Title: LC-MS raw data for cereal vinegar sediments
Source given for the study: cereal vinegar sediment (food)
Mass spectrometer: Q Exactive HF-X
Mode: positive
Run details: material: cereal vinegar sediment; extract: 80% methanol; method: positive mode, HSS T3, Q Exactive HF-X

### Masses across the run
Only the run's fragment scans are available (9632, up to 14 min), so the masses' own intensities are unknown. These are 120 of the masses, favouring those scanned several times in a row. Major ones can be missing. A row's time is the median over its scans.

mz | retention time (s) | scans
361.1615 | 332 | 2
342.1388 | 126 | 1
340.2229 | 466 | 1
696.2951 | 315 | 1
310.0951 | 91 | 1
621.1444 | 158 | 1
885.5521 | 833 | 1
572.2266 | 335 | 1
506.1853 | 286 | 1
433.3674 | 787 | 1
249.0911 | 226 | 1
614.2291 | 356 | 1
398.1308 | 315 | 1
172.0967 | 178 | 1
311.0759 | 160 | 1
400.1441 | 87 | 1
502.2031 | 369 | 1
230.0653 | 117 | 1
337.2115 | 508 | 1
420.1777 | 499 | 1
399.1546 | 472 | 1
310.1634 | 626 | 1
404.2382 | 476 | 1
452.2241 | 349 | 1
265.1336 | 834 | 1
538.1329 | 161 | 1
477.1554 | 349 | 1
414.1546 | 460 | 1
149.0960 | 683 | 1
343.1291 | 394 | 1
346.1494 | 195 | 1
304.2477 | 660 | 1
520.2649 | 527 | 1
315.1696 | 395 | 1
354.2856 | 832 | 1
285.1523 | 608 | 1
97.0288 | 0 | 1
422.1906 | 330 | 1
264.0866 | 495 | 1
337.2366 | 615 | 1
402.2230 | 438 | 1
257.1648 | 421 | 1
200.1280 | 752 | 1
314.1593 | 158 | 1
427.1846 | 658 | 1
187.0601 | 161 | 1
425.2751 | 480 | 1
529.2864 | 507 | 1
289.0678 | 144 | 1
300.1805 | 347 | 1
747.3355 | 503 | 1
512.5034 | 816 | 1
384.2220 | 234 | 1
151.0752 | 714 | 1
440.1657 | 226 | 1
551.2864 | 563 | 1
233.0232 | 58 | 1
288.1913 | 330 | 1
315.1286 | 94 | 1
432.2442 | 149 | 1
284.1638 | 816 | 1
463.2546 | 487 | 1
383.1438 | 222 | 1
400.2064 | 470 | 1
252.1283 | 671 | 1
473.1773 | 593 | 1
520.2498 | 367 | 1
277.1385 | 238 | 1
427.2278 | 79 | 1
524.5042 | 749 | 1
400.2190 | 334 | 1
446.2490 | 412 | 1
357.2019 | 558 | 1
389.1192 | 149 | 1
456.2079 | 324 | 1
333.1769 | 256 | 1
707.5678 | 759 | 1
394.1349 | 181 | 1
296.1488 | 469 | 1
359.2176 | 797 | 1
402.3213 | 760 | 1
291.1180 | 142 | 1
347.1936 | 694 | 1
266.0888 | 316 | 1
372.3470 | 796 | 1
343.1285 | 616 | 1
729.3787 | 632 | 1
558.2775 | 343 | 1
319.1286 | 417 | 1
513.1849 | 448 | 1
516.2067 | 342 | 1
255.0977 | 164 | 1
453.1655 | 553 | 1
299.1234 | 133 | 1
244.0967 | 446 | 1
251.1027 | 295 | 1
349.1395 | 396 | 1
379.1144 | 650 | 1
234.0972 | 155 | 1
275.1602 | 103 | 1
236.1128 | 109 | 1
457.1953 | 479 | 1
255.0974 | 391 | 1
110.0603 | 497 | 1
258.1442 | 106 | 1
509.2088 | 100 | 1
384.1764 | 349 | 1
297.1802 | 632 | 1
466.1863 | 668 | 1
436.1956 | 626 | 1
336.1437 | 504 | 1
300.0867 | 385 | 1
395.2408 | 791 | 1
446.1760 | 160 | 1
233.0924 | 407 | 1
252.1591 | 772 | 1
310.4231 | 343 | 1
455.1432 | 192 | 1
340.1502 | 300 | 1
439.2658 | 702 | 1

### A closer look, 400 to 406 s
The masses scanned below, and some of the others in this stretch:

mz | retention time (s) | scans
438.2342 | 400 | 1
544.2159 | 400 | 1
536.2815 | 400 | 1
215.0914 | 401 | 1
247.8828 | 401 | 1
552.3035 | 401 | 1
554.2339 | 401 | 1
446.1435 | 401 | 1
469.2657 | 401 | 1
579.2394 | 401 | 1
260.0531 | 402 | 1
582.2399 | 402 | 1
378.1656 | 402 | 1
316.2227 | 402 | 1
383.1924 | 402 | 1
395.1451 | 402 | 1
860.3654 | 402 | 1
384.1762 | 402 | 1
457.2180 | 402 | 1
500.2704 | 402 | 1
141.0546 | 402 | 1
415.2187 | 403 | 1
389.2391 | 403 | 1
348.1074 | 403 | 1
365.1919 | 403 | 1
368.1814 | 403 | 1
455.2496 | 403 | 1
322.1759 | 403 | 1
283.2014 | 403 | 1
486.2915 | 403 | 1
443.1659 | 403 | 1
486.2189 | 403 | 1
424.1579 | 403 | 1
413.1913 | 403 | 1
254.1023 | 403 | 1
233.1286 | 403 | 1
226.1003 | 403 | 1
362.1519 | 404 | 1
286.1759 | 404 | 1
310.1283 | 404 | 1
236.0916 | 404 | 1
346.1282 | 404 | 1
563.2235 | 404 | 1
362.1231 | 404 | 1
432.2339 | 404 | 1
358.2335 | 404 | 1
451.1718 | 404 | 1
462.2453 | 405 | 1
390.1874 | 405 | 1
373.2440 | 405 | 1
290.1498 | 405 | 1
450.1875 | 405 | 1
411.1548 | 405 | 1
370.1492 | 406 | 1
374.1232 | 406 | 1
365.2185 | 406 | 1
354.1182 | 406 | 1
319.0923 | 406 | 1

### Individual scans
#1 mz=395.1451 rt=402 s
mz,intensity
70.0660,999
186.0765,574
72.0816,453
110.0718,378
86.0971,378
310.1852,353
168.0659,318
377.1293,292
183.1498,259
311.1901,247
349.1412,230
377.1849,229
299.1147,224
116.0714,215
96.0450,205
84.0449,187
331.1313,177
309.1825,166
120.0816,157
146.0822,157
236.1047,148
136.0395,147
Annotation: Mass differences fit CH2O2 to 349.1412, CH2O2 + H2O to 331.1313. Formula candidates: C18H23N2O8+ 0.65. Top candidate: [M+H]+ of C18H22N2O8. If C18H23N2O8+: peaks explained: 349.1412 C17H21N2O6+, 331.1313 C17H19N2O5+, 299.1147 C14H19O7+, 186.0765 C8H12NO4+, 183.1498 C10H19N2O+, 168.0659 C8H10NO3+, 146.0822 C6H12NO3+, 136.0395 C7H6NO2+, 120.0816 C8H10N+, 116.0714 C5H10NO2+, 96.0450 C5H6NO+, 86.0971 C5H12N+, 84.0449 C4H6NO+, 72.0816 C4H10N+, 70.0660 C4H8N+. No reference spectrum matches.

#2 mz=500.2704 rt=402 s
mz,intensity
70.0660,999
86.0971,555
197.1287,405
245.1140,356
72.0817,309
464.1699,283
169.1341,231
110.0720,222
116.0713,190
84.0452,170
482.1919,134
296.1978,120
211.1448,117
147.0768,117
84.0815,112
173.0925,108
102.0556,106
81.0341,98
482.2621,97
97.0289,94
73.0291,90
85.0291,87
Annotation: Ion formula probably C22H38N5O8+. The call may need more than this one scan.
Annotated peaks:
m/z 70.0660 C4H8N+
m/z 72.0817 C4H10N+
m/z 73.0291 C3H5O2+
m/z 81.0341 C5H5O+
m/z 84.0452 C4H6NO+
m/z 84.0815 C5H10N+
m/z 85.0291 C4H5O2+
m/z 86.0971 C5H12N+
m/z 97.0289 C5H5O2+
m/z 102.0556 C4H8NO2+
m/z 110.0720 C5H8N3+
m/z 116.0713 C5H10NO2+
m/z 147.0768 C5H11N2O3+
m/z 169.1341 C9H17N2O+
m/z 173.0925 C7H13N2O3+
m/z 197.1287 C10H17N2O2+
m/z 211.1448 C11H19N2O2+
m/z 245.1140 C10H17N2O5+
m/z 296.1978 C15H26N3O3+
m/z 482.2621 C22H36N5O7+ loss of H2O

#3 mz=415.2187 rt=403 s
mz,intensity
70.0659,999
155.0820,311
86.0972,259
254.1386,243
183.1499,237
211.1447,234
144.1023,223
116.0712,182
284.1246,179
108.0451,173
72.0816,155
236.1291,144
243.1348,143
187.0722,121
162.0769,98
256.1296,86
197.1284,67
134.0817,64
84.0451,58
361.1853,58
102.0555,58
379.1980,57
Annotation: Likely formula C18H30N4O7 ([M+H]+, ion C18H31N4O7+).
Annotated peaks:
m/z 70.0659 C4H8N+
m/z 72.0816 C4H10N+
m/z 84.0451 C4H6NO+
m/z 86.0972 C5H12N+
m/z 102.0555 C4H8NO2+
m/z 108.0451 C6H6NO+
m/z 116.0712 C5H10NO2+
m/z 134.0817 C5H12NO3+
m/z 144.1023 C7H14NO2+
m/z 155.0820 C7H11N2O2+
m/z 162.0769 C6H12NO4+
m/z 183.1499 C10H19N2O+
m/z 187.0722 C7H11N2O4+
m/z 197.1284 C10H17N2O2+
m/z 211.1447 C11H19N2O2+
m/z 236.1291 C13H18NO3+ loss of C5H13N3O4
m/z 243.1348 C11H19N2O4+ loss of C7H12N2O3
m/z 254.1386 C11H18N4O3+•
m/z 256.1296 C11H18N3O4+ loss of C7H13NO3
m/z 284.1246 C12H18N3O5+ loss of C6H13NO2

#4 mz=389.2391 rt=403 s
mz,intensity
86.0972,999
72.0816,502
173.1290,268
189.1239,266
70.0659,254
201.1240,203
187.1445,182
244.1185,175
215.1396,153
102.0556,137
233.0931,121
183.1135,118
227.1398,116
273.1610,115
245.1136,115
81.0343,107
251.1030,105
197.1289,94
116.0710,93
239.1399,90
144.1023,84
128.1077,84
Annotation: Ion formula probably C17H33N4O6+.
Ranked candidates for C17H32N4O6 [M+H]+:
CCC(C)C(NC(=O)C(N)CO)C(=O)NC(C(=O)NC(C)C(=O)O)C(C)C (0.13)
none of these (0.87)
Annotated peaks:
m/z 70.0659 C4H8N+
m/z 72.0816 C4H10N+
m/z 81.0343 C5H5O+
m/z 86.0972 C5H12N+
m/z 102.0556 C4H8NO2+
m/z 116.0710 C5H10NO2+
m/z 128.1077 C7H14NO+
m/z 144.1023 C7H14NO2+
m/z 173.1290 C8H17N2O2+
m/z 183.1135 C9H15N2O2+
m/z 187.1445 C9H19N2O2+
m/z 189.1239 C8H17N2O3+
m/z 197.1289 C10H17N2O2+ loss of C7H16N2O4
m/z 201.1240 C9H17N2O3+ loss of C8H16N2O3
m/z 215.1396 C10H19N2O3+ loss of C7H14N2O3
m/z 227.1398 C11H19N2O3+ loss of C6H14N2O3
m/z 239.1399 C12H19N2O3+ loss of C5H14N2O3
m/z 244.1185 C11H18NO5+ loss of C6H15N3O
m/z 245.1136 C10H17N2O5+ loss of C7H16N2O
m/z 273.1610 C16H21N2O2+

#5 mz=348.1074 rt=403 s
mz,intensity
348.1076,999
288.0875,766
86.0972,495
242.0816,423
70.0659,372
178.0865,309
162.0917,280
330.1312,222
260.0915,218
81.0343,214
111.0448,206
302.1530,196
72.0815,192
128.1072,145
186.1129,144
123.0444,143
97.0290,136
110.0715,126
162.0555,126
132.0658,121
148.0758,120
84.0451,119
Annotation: Ion formula probably C17H18NO7+.
Annotated peaks:
m/z 70.0659 C4H8N+
m/z 72.0815 C4H10N+
m/z 81.0343 C5H5O+
m/z 84.0451 C4H6NO+
m/z 86.0972 C5H12N+
m/z 97.0290 C5H5O2+
m/z 111.0448 C6H7O2+
m/z 123.0444 C7H7O2+
m/z 132.0658 C5H10NO3+
m/z 148.0758 C9H10NO+
m/z 162.0555 C9H8NO2+ loss of C8H10O5
m/z 162.0917 C10H12NO+ loss of C7H6O6
m/z 178.0865 C10H12NO2+ loss of C7H6O5
m/z 242.0816 C14H12NO3+ loss of C3H6O4
m/z 288.0875 C15H14NO5+ loss of C2H4O2
m/z 348.1076 C17H18NO7+ (precursor)

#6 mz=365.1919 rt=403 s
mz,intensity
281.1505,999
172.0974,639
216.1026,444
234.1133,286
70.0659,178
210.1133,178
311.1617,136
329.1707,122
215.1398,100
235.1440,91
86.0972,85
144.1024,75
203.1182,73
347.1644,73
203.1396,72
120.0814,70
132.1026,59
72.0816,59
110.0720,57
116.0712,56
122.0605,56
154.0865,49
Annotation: Ion formula probably C15H29N2O8+.
Annotated peaks:
m/z 70.0659 C4H8N+
m/z 72.0816 C4H10N+
m/z 86.0972 C5H12N+
m/z 116.0712 C5H10NO2+
m/z 120.0814 C8H10N+
m/z 122.0605 C7H8NO+
m/z 132.1026 C6H14NO2+
m/z 144.1024 C7H14NO2+
m/z 154.0865 C8H12NO2+
m/z 172.0974 C8H14NO3+ loss of C7H15NO5
m/z 203.1182 C12H15N2O+
m/z 203.1396 C9H19N2O3+ loss of C6H10O5
m/z 215.1398 C10H19N2O3+ loss of C5H10O5
m/z 216.1026 C13H14NO2+
m/z 234.1133 C13H16NO3+
m/z 281.1505 C14H21N2O4+
m/z 311.1617 C15H23N2O5+ loss of 3 H2O

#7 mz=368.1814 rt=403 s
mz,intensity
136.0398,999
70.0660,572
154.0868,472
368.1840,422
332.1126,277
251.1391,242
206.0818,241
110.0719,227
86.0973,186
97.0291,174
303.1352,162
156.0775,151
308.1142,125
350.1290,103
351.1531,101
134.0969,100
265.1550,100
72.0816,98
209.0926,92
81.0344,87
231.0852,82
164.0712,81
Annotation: Ion formula C17H26N3O6+; adduct and structure open.
Annotated peaks:
m/z 70.0660 C4H8N+
m/z 72.0816 C4H10N+
m/z 81.0344 C5H5O+
m/z 86.0973 C5H12N+
m/z 97.0291 C5H5O2+
m/z 110.0719 C5H8N3+
m/z 134.0969 C9H12N+
m/z 136.0398 C7H6NO2+
m/z 154.0868 C8H12NO2+
m/z 156.0775 C6H10N3O2+
m/z 164.0712 C9H10NO2+
m/z 206.0818 C11H12NO3+ loss of C6H14N2O3
m/z 209.0926 C10H13N2O3+ loss of C7H13NO3
m/z 265.1550 C14H21N2O3+ loss of C3H5NO3
m/z 303.1352 C16H19N2O4+
m/z 308.1142 C15H18NO6+ loss of C2H8N2
m/z 368.1840 C17H26N3O6+ (precursor)

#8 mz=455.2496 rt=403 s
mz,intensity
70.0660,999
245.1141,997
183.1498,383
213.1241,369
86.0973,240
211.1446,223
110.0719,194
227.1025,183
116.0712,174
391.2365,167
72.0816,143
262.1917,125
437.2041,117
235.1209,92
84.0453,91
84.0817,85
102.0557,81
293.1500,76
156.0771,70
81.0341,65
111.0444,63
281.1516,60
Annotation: Likely formula C21H34N4O7 ([M+H]+, ion C21H35N4O7+).
Annotated peaks:
m/z 70.0660 C4H8N+
m/z 72.0816 C4H10N+
m/z 81.0341 C5H5O+
m/z 84.0453 C4H6NO+
m/z 84.0817 C5H10N+
m/z 86.0973 C5H12N+
m/z 102.0557 C4H8NO2+
m/z 110.0719 C5H8N3+
m/z 111.0444 C6H7O2+
m/z 116.0712 C5H10NO2+
m/z 156.0771 C6H10N3O2+
m/z 183.1498 C10H19N2O+
m/z 211.1446 C11H19N2O2+
m/z 213.1241 C10H17N2O3+
m/z 235.1209 C11H15N4O2+
m/z 245.1141 C10H17N2O5+
m/z 262.1917 C15H24N3O+ loss of C6H11NO6
m/z 281.1516 C14H21N2O4+ loss of C7H14N2O3
m/z 293.1500 C15H21N2O4+ loss of C6H14N2O3
m/z 391.2365 C20H31N4O4+ loss of CH2O2 + H2O

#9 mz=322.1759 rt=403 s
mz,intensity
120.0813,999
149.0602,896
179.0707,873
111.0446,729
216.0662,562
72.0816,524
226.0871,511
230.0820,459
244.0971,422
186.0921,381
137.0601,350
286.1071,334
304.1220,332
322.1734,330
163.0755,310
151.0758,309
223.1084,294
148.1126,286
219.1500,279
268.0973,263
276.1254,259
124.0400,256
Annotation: Likely formula C16H23N3O4 ([M+H]+, ion C16H24N3O4+).
Annotated peaks:
m/z 72.0816 C4H10N+
m/z 111.0446 C6H7O2+
m/z 120.0813 C8H10N+
m/z 124.0400 C6H6NO2+ loss of C10H18N2O2
m/z 137.0601 C8H9O2+ loss of C8H15N3O2
m/z 148.1126 C10H14N+ loss of C6H10N2O4
m/z 149.0602 C9H9O2+ loss of C7H15N3O2
m/z 151.0758 C9H11O2+ loss of C7H13N3O2
m/z 163.0755 C10H11O2+ loss of C6H13N3O2
m/z 179.0707 C10H11O3+ loss of C6H13N3O
m/z 186.0921 C12H12NO+ loss of C4H12N2O3
m/z 219.1500 C13H19N2O+ loss of C3H5NO3
m/z 223.1084 C11H15N2O3+ loss of C5H9NO
m/z 226.0871 C14H12NO2+
m/z 230.0820 C13H12NO3+
m/z 244.0971 C14H14NO3+

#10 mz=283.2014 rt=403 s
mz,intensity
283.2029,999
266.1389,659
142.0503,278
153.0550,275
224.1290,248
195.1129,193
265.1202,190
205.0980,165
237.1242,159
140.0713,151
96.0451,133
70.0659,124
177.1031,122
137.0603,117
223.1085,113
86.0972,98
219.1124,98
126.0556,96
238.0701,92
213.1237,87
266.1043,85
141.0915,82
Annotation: Mass differences fit C3H9N to 224.1290. Low-mass fragments fit 153.0550 C8H9O3+, 142.0503 C6H8NO3+, 141.0915 C8H13O2+, 140.0713 C7H10NO2+, 137.0603 C8H9O2+, 126.0556 C6H8NO2+, 96.0451 C5H6NO+, 86.0972 C5H12N+, 70.0659 C4H8N+. Commonly read as 70.0659 (proline immonium), though other structures fit. Formula: undetermined. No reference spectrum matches.

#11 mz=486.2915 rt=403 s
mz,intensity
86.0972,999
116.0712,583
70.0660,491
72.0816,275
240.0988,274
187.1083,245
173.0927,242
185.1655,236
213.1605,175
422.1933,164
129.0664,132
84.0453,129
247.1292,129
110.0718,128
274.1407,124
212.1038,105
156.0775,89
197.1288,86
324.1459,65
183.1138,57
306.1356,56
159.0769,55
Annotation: Likely formula C22H39N5O7 ([M+H]+, ion C22H40N5O7+). Likely class: Polypeptides.
Annotated peaks:
m/z 70.0660 C4H8N+
m/z 72.0816 C4H10N+
m/z 84.0453 C4H6NO+
m/z 86.0972 C5H12N+
m/z 110.0718 C5H8N3+
m/z 116.0712 C5H10NO2+
m/z 129.0664 C5H9N2O2+
m/z 156.0775 C6H10N3O2+
m/z 159.0769 C6H11N2O3+
m/z 173.0927 C7H13N2O3+
m/z 183.1138 C9H15N2O2+
m/z 185.1655 C10H21N2O+
m/z 187.1083 C8H15N2O3+
m/z 197.1288 C10H17N2O2+
m/z 212.1038 C9H14N3O3+
m/z 213.1605 C11H21N2O2+
m/z 240.0988 C10H14N3O4+
m/z 247.1292 C10H19N2O5+
m/z 274.1407 C11H20N3O5+
m/z 324.1459 C16H22NO6+ loss of C6H18N4O

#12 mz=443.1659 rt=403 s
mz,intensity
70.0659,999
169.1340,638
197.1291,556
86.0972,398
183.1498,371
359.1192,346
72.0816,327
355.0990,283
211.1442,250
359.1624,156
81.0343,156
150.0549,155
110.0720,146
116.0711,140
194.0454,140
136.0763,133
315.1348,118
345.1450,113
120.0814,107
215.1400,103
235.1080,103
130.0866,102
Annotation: Low-mass fragments fit 169.1340 C9H17N2O+, 136.0763 C8H10NO+, 130.0866 C6H12NO2+, 120.0814 C8H10N+, 116.0711 C5H10NO2+, 110.0720 C5H8N3+, 86.0972 C5H12N+, 81.0343 C5H5O+, 72.0816 C4H10N+, 70.0659 C4H8N+. Commonly read as 86.0972 (leucine or isoleucine immonium), 70.0659 (proline immonium), though other structures fit. Formula candidates: C19H27N2O10+ 0.43. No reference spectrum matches.

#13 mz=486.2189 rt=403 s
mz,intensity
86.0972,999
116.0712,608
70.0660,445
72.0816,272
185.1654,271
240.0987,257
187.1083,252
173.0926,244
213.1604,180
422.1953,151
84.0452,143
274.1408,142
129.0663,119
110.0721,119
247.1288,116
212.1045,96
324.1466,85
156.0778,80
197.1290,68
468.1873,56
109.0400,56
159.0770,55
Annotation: Low-mass fragments fit 173.0926 C7H13N2O3+, 159.0770 C6H11N2O3+, 156.0778 C6H10N3O2+, 129.0663 C5H9N2O2+, 116.0712 C5H10NO2+, 110.0721 C5H8N3+, 109.0400 C5H5N2O+, 86.0972 C5H12N+, 84.0452 C4H6NO+, 72.0816 C4H10N+, 70.0660 C4H8N+. Commonly read as 86.0972 (leucine or isoleucine immonium), 70.0660 (proline immonium), though other structures fit. Formula candidates: C20H32N5O9+ 0.16. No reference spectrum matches.

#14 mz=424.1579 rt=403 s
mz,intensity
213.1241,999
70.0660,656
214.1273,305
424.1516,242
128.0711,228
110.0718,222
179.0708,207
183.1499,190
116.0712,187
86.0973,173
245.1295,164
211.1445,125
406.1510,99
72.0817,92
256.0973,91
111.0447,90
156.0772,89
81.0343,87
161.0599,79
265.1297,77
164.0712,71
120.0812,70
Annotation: Low-mass fragments fit 156.0772 C6H10N3O2+, 128.0711 C6H10NO2+, 120.0812 C8H10N+, 116.0712 C5H10NO2+, 111.0447 C6H7O2+, 110.0718 C5H8N3+, 86.0973 C5H12N+, 81.0343 C5H5O+, 70.0660 C4H8N+. Commonly read as 110.0718 (histidine immonium), 86.0973 (leucine or isoleucine immonium), 70.0660 (proline immonium), though other structures fit. Formula: undetermined. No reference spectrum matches.

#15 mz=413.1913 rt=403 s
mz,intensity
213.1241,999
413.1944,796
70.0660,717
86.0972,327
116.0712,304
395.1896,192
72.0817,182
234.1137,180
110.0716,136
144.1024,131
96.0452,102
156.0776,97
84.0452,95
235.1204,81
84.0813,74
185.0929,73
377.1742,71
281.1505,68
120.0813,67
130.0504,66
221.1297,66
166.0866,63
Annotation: Low-mass fragments fit 156.0776 C6H10N3O2+, 144.1024 C7H14NO2+, 130.0504 C5H8NO3+, 120.0813 C8H10N+, 116.0712 C5H10NO2+, 110.0716 C5H8N3+, 96.0452 C5H6NO+, 86.0972 C5H12N+, 84.0813 C5H10N+, 84.0452 C4H6NO+, 70.0660 C4H8N+. Commonly read as 86.0972 (leucine or isoleucine immonium), 70.0660 (proline immonium), though other structures fit. Formula candidates: C19H29N2O8+ 0.21. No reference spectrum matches.

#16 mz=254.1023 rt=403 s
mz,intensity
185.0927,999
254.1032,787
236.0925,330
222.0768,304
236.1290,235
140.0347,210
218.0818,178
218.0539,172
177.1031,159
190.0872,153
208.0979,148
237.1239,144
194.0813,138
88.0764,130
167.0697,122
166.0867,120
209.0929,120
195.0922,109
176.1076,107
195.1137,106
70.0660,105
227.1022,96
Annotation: Likely formula C12H15NO5 ([M+H]+, ion C12H16NO5+).

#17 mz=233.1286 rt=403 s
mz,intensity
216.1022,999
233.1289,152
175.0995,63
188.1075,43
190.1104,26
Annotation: Ion formula C13H17N2O2+; adduct and structure open.
Annotated peaks:
m/z 188.1075 C12H14NO+ loss of CH3NO
m/z 216.1022 C13H14NO2+ loss of NH3
m/z 233.1289 C13H17N2O2+ (precursor)

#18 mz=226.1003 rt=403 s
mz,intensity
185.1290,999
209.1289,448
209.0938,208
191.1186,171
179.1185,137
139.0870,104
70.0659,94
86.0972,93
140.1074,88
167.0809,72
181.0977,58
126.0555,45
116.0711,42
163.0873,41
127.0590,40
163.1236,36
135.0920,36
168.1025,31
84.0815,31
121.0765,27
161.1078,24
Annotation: Low-mass fragments fit 140.1074 C8H14NO+, 139.0870 C7H11N2O+, 86.0972 C5H12N+, 70.0659 C4H8N+. Formula: undetermined. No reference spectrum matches.

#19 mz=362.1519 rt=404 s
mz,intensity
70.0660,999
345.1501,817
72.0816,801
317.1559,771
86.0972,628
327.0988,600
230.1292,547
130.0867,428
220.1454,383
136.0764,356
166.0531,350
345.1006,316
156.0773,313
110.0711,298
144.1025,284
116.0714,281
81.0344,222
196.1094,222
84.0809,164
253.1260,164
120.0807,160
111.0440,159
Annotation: Low-mass fragments fit 156.0773 C6H10N3O2+, 144.1025 C7H14NO2+, 136.0764 C8H10NO+, 130.0867 C6H12NO2+, 116.0714 C5H10NO2+, 86.0972 C5H12N+, 84.0809 C5H10N+, 72.0816 C4H10N+. Commonly read as 136.0764 (tyrosine immonium), 86.0972 (leucine or isoleucine immonium), 84.0809 (lysine or pipecolate immonium), though other structures fit. Formula: undetermined. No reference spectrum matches.

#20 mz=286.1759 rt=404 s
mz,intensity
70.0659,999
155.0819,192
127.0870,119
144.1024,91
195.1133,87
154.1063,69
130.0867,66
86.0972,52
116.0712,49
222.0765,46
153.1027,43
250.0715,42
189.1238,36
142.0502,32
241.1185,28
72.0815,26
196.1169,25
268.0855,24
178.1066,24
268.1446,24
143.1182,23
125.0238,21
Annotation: Likely formula C13H23N3O4 ([M+H]+, ion C13H24N3O4+).
Ranked candidates for C13H23N3O4 [M+H]+:
Gly-Pro-Ile, CCC(C)C(NC(=O)C1CCCN1C(=O)CN)C(=O)O (0.15)
Gly-Pro-Leu, CC(C)CC(NC(=O)C1CCCN1C(=O)CN)C(=O)O (0.10)
none of these (0.75)
Annotated peaks:
m/z 70.0659 C4H8N+
m/z 86.0972 C5H12N+
m/z 116.0712 C5H10NO2+ loss of C8H14N2O2
m/z 127.0870 C6H11N2O+ loss of C7H13NO3
m/z 130.0867 C6H12NO2+ loss of C7H12N2O2
m/z 144.1024 C7H14NO2+ loss of C6H10N2O2
m/z 153.1027 C8H13N2O+ loss of C5H11NO3
m/z 155.0819 C7H11N2O2+ loss of C6H13NO2
m/z 195.1133 C10H15N2O2+ loss of C3H9NO2

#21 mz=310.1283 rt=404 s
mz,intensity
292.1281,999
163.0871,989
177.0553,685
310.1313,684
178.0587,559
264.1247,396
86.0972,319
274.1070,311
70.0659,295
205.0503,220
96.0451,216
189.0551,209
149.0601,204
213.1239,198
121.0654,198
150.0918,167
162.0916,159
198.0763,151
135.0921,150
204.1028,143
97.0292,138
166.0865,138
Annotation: Ion formula probably C15H20NO6+. This scan alone may not settle the call.
Annotated peaks:
m/z 70.0659 C4H8N+
m/z 86.0972 C5H12N+
m/z 96.0451 C5H6NO+
m/z 97.0292 C5H5O2+
m/z 121.0654 C8H9O+ loss of C7H11NO5
m/z 149.0601 C9H9O2+ loss of C6H11NO4
m/z 150.0918 C9H12NO+ loss of C6H8O5
m/z 162.0916 C10H12NO+ loss of C5H8O5
m/z 166.0865 C9H12NO2+ loss of C6H8O4
m/z 177.0553 C10H9O3+ loss of C5H11NO3
m/z 189.0551 C11H9O3+ loss of C4H11NO3
m/z 198.0763 C9H12NO4+ loss of C6H8O2
m/z 204.1028 C12H14NO2+ loss of C3H6O4
m/z 205.0503 C11H9O4+ loss of C4H11NO2
m/z 264.1247 C14H18NO4+ loss of CH2O2
m/z 310.1313 C15H20NO6+ (precursor)

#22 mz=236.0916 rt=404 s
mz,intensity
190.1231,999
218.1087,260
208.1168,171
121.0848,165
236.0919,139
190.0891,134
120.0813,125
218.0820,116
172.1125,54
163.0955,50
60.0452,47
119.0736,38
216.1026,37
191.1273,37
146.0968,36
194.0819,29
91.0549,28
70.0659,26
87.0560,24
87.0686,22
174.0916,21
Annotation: Ion formula probably C12H14NO4+. Some main peaks are unassigned, so the spectrum may be mixed.

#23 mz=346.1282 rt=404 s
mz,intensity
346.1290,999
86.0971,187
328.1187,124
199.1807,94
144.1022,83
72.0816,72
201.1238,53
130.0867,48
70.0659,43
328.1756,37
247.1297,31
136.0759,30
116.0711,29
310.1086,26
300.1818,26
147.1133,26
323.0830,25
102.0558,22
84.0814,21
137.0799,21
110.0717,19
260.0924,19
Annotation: Mass differences fit H2O to 328.1187, 2 H2O to 310.1086. Low-mass fragments fit 147.1133 C6H15N2O2+, 144.1022 C7H14NO2+, 136.0759 C8H10NO+, 130.0867 C6H12NO2+, 116.0711 C5H10NO2+, 110.0717 C5H8N3+, 102.0558 C4H8NO2+, 86.0971 C5H12N+, 84.0814 C5H10N+, 72.0816 C4H10N+, 70.0659 C4H8N+. Commonly read as 136.0759 (tyrosine immonium), 86.0971 (leucine or isoleucine immonium), 70.0659 (proline immonium), though other structures fit. Formula: undetermined. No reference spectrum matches.

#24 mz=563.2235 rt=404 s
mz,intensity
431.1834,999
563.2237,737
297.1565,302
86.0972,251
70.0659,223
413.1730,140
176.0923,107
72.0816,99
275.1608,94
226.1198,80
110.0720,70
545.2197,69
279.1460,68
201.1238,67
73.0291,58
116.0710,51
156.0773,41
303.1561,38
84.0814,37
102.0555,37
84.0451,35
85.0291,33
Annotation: Mass differences fit C5H8O4 to 431.1834. Low-mass fragments fit 116.0710 C5H10NO2+, 110.0720 C5H8N3+, 86.0972 C5H12N+, 73.0291 C3H5O2+, 72.0816 C4H10N+, 70.0659 C4H8N+. Commonly read as 86.0972 (leucine or isoleucine immonium), 70.0659 (proline immonium), though other structures fit. Formula: undetermined. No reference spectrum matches.

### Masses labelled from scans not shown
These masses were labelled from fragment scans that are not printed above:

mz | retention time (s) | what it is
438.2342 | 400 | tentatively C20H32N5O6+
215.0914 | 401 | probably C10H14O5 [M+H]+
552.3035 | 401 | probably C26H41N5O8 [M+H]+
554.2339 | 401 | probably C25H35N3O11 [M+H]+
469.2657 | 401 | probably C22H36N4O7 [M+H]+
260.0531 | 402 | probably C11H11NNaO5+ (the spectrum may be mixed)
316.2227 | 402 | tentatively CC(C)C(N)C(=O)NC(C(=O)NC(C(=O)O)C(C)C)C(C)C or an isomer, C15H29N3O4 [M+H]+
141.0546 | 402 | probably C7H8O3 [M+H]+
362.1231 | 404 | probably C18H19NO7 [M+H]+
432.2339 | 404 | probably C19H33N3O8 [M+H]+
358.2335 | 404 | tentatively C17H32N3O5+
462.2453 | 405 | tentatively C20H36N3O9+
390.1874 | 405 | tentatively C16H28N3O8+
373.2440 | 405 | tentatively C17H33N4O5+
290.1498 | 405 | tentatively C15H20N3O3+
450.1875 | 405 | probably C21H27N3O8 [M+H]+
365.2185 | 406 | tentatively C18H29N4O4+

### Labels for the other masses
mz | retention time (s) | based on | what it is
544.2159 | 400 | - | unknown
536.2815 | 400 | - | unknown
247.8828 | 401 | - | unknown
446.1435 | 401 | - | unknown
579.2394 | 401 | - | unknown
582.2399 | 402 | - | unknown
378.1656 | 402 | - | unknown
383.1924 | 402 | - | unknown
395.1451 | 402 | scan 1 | unknown
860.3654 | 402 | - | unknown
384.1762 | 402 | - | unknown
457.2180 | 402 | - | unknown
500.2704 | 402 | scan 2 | tentatively C22H38N5O8+
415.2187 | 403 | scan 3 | probably C18H30N4O7 [M+H]+
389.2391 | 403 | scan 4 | tentatively C17H33N4O6+
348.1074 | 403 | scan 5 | tentatively C17H18NO7+
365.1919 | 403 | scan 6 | tentatively C15H29N2O8+
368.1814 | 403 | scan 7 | C17H26N3O6+
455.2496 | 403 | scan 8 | probably C21H34N4O7 [M+H]+
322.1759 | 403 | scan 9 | probably C16H23N3O4 [M+H]+
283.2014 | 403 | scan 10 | unknown
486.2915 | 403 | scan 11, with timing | probably [M+NH4]+ of the molecule that gives 469.2657 (C22H36N4O7)
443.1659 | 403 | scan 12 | unknown
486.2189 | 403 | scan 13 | unknown
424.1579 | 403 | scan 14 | unknown
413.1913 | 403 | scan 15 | unknown
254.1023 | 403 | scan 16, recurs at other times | probably C12H15NO5 [M+H]+ (perhaps background, or a peak's tail)
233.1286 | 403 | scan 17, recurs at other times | C13H17N2O2+ (perhaps background, or a peak's tail)
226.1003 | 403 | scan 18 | unknown
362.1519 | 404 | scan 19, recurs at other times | unknown (perhaps background, or a peak's tail)
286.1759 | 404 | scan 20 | probably C13H23N3O4 [M+H]+
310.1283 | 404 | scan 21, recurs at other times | tentatively C15H20NO6+ (perhaps background, or a peak's tail)
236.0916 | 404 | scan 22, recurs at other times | tentatively C12H14NO4+ (the spectrum may be mixed) (perhaps background, or a peak's tail)
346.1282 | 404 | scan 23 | unknown
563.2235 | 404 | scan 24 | unknown
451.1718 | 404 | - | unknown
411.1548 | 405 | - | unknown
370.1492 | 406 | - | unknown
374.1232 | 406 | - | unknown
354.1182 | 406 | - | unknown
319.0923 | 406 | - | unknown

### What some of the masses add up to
- At 401 s, 2 masses probably come from one molecule, C22H36N4O7: 469.2657 [M+H]+ and 486.2915 [M+NH4]+.